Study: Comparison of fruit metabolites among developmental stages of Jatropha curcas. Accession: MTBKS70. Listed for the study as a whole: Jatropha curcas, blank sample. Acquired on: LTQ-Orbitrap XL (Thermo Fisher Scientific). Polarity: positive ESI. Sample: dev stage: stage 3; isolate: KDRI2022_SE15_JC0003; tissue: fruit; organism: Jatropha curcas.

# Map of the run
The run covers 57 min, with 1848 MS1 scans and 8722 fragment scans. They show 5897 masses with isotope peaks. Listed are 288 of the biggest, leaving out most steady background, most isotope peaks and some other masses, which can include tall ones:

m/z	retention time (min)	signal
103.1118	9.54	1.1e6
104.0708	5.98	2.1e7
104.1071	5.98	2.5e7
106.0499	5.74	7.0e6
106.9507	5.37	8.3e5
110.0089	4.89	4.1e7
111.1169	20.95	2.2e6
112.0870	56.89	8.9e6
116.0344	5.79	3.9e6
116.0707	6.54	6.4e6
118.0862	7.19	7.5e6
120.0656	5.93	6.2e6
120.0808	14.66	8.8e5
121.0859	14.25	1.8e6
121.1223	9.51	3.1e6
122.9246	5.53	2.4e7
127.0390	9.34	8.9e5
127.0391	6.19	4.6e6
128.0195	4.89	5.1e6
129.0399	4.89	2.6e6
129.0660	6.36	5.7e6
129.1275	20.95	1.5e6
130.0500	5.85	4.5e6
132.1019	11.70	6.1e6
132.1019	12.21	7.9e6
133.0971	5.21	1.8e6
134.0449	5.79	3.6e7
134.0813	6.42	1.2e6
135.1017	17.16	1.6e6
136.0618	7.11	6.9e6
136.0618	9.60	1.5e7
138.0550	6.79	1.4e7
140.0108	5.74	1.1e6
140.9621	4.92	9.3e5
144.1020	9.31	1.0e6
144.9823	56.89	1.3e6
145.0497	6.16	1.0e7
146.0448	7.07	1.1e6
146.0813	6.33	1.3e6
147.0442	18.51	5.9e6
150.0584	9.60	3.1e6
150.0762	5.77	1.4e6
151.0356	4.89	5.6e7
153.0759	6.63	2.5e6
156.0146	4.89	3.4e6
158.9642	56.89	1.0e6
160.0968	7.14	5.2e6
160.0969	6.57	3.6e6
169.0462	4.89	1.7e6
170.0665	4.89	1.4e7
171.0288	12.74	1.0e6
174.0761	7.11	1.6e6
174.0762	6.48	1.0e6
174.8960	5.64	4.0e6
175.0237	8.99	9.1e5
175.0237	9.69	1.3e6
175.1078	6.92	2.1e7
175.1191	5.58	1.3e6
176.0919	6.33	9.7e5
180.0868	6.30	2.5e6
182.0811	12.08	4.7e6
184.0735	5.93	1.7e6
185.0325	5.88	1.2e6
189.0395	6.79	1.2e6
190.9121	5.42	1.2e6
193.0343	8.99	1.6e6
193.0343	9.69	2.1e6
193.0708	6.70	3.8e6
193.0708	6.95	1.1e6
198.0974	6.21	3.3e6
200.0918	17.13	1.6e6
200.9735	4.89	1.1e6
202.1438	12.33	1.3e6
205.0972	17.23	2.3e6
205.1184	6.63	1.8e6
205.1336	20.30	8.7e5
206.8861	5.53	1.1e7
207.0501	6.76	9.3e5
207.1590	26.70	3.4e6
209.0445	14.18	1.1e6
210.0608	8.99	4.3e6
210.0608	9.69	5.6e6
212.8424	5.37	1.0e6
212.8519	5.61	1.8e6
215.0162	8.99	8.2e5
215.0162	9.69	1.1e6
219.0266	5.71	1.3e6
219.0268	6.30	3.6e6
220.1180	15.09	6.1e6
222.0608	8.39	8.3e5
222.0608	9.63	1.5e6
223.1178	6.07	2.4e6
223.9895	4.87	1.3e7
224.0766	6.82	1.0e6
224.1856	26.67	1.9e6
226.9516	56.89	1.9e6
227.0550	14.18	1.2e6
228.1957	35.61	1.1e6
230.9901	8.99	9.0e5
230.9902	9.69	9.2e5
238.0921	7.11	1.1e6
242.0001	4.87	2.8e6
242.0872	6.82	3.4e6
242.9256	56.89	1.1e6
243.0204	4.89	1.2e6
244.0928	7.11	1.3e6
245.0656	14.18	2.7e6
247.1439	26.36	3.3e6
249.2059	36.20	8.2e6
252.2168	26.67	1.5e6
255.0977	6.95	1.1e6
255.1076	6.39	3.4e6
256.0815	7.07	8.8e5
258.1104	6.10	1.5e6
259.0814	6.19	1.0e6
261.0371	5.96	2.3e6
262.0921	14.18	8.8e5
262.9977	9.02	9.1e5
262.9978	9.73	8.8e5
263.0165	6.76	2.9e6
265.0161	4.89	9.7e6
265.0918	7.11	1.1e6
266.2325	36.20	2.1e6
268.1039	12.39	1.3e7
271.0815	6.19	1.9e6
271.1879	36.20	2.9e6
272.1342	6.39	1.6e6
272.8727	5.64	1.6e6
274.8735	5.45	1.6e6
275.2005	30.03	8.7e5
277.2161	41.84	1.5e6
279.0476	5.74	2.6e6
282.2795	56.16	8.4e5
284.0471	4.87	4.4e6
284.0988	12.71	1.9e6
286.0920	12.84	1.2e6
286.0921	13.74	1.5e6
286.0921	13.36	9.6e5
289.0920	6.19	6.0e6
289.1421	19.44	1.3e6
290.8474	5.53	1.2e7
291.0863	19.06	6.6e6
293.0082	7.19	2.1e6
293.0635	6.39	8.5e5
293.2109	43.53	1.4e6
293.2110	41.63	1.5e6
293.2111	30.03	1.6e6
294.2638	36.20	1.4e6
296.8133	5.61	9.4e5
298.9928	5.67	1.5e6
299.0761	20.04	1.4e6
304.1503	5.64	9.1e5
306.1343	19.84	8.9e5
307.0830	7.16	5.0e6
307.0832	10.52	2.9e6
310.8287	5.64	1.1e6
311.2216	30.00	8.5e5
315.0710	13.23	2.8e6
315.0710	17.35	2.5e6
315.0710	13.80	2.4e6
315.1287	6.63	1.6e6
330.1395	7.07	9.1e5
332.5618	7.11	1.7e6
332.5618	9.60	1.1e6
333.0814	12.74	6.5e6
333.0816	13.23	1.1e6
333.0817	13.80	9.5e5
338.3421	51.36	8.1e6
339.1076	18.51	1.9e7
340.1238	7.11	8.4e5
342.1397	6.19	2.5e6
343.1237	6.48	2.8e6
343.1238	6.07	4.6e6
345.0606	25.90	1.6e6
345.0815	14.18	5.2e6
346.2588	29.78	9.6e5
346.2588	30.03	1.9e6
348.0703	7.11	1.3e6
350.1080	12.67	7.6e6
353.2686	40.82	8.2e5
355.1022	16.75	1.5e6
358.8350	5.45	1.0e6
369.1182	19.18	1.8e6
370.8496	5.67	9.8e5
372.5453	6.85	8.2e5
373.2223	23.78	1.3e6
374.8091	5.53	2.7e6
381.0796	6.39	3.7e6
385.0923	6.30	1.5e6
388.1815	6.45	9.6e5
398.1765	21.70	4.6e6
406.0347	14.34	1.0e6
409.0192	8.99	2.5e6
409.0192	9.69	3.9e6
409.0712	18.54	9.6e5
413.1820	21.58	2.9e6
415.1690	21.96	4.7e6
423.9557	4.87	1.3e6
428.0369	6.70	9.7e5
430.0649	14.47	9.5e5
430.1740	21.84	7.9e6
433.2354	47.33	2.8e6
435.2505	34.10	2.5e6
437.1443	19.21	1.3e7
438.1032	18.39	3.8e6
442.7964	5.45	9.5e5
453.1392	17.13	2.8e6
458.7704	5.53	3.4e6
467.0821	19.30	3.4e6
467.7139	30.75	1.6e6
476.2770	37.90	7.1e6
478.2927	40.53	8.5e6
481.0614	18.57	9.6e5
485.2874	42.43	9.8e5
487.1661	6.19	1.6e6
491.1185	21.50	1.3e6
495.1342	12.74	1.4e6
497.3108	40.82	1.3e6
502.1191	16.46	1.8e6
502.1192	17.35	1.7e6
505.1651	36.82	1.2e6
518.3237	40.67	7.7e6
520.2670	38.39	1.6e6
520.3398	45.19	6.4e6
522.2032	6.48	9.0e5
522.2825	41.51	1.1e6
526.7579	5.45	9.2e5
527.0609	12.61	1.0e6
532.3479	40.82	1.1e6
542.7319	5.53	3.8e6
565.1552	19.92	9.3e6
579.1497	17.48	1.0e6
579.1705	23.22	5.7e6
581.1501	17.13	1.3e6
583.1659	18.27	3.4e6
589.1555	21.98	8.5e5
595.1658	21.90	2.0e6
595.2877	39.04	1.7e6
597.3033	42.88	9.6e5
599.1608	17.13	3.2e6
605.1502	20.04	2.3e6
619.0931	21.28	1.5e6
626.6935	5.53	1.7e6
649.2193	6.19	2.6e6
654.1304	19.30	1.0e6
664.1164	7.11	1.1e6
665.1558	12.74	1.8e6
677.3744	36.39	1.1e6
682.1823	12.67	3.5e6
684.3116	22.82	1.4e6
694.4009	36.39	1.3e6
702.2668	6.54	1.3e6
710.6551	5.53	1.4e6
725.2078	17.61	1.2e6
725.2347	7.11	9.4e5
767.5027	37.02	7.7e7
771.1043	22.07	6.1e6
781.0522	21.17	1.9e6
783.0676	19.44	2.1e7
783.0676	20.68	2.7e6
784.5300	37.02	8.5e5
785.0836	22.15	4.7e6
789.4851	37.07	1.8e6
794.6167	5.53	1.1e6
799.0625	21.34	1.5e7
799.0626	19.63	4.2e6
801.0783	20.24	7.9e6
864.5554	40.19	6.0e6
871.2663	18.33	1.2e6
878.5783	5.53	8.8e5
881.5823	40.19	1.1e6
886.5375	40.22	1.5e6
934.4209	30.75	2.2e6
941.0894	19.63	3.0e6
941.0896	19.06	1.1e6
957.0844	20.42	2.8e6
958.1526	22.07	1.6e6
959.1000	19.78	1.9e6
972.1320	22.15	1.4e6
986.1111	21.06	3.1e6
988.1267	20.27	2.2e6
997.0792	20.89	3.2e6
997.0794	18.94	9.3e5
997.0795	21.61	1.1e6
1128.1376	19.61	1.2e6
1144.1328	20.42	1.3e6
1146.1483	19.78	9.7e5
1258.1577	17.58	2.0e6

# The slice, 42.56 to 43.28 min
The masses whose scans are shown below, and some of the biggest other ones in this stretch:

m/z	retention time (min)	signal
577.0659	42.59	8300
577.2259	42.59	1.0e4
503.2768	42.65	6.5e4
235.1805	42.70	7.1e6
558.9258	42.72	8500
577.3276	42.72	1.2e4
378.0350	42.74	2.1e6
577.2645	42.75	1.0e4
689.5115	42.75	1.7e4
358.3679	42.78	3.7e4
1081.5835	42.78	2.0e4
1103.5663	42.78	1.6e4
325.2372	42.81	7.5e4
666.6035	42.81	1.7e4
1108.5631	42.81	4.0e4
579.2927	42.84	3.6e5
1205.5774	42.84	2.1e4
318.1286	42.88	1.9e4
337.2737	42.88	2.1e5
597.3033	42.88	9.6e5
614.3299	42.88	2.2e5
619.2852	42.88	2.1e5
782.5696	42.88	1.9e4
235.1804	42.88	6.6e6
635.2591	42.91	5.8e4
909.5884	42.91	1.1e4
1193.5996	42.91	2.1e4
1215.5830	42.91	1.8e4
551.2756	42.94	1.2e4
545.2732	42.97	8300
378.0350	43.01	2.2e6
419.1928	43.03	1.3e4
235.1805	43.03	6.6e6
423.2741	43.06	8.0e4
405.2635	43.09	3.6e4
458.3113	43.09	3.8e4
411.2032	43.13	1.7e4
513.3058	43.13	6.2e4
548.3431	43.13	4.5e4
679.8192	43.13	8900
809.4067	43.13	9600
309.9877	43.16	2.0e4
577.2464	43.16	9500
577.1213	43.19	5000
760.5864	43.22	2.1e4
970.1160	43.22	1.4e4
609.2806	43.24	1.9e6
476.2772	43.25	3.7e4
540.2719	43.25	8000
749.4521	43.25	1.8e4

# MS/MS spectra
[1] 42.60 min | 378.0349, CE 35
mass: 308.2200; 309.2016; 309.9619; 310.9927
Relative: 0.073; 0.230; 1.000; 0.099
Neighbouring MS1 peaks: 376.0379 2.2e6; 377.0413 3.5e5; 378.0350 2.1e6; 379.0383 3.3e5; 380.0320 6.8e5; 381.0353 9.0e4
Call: Reads as inorganic or metal-containing ion. This scan alone may not settle the call. Estimated probability 0.78.

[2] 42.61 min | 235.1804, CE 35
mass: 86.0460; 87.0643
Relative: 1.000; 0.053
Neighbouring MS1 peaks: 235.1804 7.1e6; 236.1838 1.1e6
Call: Ion formula probably C14H23N2O+. Estimated probability 0.66.

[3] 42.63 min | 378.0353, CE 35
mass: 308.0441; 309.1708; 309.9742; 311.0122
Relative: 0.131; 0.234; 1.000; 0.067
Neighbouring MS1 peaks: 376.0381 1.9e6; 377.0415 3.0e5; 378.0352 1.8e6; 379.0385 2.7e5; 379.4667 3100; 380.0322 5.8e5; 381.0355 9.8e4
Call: Reads as inorganic or metal-containing ion. This scan alone may not settle the call. Estimated probability 0.78.

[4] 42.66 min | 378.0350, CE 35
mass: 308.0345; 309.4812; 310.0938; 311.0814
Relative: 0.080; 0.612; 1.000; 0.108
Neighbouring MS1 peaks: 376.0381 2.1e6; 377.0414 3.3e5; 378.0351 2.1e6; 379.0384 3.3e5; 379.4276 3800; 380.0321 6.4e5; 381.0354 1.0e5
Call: Reads as inorganic or metal-containing ion. This scan alone may not settle the call. Estimated probability 0.78.

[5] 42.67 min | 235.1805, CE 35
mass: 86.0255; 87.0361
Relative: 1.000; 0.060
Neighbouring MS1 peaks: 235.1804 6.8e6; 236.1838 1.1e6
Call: Ion formula probably C14H23N2O+. Some main peaks are unassigned, so the spectrum may be mixed.

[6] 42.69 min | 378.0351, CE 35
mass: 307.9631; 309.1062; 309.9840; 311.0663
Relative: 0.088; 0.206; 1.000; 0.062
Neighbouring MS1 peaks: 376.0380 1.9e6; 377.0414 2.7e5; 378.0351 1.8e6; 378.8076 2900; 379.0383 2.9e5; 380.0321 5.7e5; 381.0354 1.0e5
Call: Reads as inorganic or metal-containing ion. Estimated probability 0.80.

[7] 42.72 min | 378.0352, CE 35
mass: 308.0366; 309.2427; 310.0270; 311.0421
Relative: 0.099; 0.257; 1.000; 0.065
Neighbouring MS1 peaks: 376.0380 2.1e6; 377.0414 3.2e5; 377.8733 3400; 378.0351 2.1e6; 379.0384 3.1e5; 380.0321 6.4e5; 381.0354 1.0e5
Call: Reads as inorganic or metal-containing ion. This scan alone may not settle the call. Estimated probability 0.78.

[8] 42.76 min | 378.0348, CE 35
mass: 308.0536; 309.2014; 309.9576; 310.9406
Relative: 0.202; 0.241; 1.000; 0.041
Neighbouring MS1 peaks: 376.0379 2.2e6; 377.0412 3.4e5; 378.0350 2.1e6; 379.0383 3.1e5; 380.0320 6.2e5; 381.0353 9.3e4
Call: Reads as inorganic or metal-containing ion. This scan alone may not settle the call. Estimated probability 0.78.

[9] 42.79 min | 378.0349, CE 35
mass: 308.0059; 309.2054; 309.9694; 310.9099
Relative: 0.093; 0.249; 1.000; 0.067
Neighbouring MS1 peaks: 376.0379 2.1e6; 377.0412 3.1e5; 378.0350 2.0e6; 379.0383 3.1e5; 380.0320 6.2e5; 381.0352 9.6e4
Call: Reads as inorganic or metal-containing ion. Estimated probability 0.65.

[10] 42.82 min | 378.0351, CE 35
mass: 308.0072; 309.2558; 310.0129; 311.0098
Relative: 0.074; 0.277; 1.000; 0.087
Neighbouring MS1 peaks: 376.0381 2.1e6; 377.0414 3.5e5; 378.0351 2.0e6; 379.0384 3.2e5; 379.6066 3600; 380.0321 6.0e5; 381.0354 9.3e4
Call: Reads as inorganic or metal-containing ion. This scan alone may not settle the call. Estimated probability 0.78.

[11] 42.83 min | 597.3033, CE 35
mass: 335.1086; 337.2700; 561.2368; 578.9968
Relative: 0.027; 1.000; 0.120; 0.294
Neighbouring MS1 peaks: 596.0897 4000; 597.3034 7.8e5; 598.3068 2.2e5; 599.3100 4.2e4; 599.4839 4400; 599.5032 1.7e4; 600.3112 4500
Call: Ion formula probably C27H50O12P+.

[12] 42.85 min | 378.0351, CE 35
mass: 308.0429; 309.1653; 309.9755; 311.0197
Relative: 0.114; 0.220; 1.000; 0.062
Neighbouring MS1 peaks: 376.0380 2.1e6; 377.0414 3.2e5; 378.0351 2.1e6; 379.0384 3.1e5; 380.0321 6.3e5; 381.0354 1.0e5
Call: Reads as inorganic or metal-containing ion. This scan alone may not settle the call. Estimated probability 0.78.

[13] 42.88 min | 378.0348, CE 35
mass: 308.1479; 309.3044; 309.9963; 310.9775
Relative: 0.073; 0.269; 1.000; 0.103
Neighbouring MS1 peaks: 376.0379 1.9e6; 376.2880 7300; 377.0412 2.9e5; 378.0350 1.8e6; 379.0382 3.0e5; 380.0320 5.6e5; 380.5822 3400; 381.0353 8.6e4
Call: Reads as inorganic or metal-containing ion. This scan alone may not settle the call. Estimated probability 0.78.

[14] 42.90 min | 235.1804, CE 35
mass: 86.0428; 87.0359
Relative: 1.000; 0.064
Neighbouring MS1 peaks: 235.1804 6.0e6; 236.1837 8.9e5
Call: Ion formula probably C14H23N2O+. Some main peaks are unassigned, so the spectrum may be mixed.

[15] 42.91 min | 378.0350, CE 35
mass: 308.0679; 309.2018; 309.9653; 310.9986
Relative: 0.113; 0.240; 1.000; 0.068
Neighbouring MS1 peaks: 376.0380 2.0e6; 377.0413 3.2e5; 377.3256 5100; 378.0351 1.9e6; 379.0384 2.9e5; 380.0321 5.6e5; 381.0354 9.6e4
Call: Reads as inorganic or metal-containing ion. Estimated probability 0.80.

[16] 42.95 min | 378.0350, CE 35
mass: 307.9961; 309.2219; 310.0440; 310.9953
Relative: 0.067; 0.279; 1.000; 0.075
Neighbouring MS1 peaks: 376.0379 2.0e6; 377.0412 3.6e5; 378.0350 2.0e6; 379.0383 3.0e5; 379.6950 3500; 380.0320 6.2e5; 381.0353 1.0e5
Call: Reads as inorganic or metal-containing ion. This scan alone may not settle the call. Estimated probability 0.78.

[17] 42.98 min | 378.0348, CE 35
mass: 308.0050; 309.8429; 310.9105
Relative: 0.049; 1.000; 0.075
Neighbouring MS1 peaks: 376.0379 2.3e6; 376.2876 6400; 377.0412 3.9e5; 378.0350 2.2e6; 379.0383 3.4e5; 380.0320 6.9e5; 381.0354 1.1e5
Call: Reads as inorganic or metal-containing ion. This scan alone may not settle the call. Estimated probability 0.78.

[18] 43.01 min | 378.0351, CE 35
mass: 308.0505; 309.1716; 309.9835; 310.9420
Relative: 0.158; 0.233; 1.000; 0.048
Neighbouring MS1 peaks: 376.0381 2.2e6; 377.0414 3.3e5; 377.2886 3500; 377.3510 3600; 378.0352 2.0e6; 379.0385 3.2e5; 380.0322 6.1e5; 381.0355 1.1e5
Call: Reads as inorganic or metal-containing ion. This scan alone may not settle the call. Estimated probability 0.78.

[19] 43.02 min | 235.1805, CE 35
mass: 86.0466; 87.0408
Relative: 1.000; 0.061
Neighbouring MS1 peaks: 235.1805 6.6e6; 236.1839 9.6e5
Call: Ion formula probably C14H23N2O+. Estimated probability 0.65.

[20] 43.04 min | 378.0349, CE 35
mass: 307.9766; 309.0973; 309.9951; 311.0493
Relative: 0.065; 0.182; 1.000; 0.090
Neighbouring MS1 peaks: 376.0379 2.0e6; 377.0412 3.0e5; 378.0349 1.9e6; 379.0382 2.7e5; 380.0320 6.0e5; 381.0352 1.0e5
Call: Reads as inorganic or metal-containing ion. This scan alone may not settle the call. Estimated probability 0.78.

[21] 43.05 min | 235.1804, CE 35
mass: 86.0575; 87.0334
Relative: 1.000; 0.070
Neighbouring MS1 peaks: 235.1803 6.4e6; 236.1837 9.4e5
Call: Ion formula probably C14H23N2O+. Some main peaks are unassigned, so the spectrum may be mixed.

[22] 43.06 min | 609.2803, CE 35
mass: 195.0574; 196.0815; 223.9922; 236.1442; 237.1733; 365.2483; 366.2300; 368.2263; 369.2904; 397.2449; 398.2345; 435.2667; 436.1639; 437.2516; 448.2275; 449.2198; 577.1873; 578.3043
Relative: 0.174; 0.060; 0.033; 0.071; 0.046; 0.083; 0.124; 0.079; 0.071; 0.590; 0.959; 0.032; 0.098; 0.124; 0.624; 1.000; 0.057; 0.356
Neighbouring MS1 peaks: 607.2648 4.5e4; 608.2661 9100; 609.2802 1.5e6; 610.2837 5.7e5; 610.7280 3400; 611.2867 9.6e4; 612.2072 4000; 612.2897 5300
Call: [M+H]+ of C33H40N2O9; best candidate, uncertain: Reserpine, COC(=O)C1C2CC3c4[nH]c5cc(OC)ccc5c4CCN3CC2CC(OC(=O)c2cc(OC)c(OC)c(OC)c2)C1OC. This scan alone may not settle the call. Estimated probability 0.58.
Peaks:
  196.0815 = C6H14NO6+
  236.1442 = C17H18N+
  365.2483 = C25H33O2+
  448.2275 = C31H30NO2+
Candidates for C33H40N2O9 [M+H]+, with the chance of each:
  58% Reserpine, COC(=O)C1C2CC3c4[nH]c5cc(OC)ccc5c4CCN3CC2CC(OC(=O)c2cc(OC)c(OC)c(OC)c2)C1OC
  6% Methoserpidine, COC(=O)C1C2CC3c4[nH]c5ccc(OC)cc5c4CCN3CC2CC(OC(=O)c2cc(OC)c(OC)c(OC)c2)C1OC
  36% something else

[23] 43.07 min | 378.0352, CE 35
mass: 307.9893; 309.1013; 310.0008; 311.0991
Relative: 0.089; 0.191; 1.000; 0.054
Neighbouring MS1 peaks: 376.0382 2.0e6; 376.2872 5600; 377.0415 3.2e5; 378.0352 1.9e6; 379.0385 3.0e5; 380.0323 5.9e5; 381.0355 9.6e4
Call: Reads as inorganic or metal-containing ion. This scan alone may not settle the call. Estimated probability 0.78.

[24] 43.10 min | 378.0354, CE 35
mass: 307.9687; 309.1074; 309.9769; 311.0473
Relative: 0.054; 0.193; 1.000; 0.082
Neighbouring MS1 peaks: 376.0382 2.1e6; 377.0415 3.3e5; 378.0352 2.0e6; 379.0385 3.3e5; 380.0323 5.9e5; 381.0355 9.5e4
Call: Reads as inorganic or metal-containing ion. Estimated probability 0.65.

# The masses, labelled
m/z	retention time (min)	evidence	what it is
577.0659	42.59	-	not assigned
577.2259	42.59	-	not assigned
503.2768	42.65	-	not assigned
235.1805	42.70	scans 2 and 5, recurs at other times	tentatively C14H23N2O+ (perhaps background, or a peak's tail)
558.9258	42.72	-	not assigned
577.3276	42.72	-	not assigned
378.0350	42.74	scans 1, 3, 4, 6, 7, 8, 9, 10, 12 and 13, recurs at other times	probably an inorganic or metal-containing ion (perhaps background, or a peak's tail)
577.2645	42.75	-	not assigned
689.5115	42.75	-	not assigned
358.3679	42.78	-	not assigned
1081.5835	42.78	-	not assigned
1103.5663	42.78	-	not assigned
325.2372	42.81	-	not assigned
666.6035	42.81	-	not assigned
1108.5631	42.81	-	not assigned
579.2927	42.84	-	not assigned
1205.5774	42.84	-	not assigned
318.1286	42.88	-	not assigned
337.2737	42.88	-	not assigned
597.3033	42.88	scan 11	tentatively C27H50O12P+, which with 619.2852, 614.3299, 635.2591, 1193.5996 and 1215.5830 fits [M+H]+ of C27H49O12P
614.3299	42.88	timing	probably [M+NH4]+ of the molecule that gives 597.3033 (tentatively C27H49O12P)
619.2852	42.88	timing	probably [M+Na]+ of the molecule that gives 597.3033 (tentatively C27H49O12P)
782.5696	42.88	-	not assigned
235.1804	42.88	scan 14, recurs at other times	tentatively C14H23N2O+ (the spectrum may be mixed) (perhaps background, or a peak's tail)
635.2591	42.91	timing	probably [M+K]+ of the molecule that gives 597.3033 (tentatively C27H49O12P)
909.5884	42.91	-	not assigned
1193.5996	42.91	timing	probably [2M+H]+ of the molecule that gives 597.3033 (tentatively C27H49O12P)
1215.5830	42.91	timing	probably [2M+Na]+ of the molecule that gives 597.3033 (tentatively C27H49O12P)
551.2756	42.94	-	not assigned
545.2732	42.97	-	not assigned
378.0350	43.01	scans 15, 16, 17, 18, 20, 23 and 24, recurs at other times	probably an inorganic or metal-containing ion (perhaps background, or a peak's tail)
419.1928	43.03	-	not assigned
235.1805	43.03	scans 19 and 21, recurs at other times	tentatively C14H23N2O+ (perhaps background, or a peak's tail)
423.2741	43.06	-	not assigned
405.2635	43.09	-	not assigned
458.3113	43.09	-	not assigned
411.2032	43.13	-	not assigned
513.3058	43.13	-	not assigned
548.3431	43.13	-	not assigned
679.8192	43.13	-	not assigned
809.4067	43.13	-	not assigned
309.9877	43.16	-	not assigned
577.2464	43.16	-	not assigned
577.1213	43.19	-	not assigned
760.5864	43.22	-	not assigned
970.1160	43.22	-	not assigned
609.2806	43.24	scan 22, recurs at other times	tentatively Reserpine, C33H40N2O9 [M+H]+, often an added standard (perhaps background, or a peak's tail)
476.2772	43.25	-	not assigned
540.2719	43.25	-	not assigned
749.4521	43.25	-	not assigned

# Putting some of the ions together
- At 42.88 min, 6 masses probably come from one molecule, C27H49O12P: 597.3033 [M+H]+, 619.2852 [M+Na]+, 614.3299 [M+NH4]+, 635.2591 [M+K]+, 1193.5996 [2M+H]+ and 1215.5830 [2M+Na]+.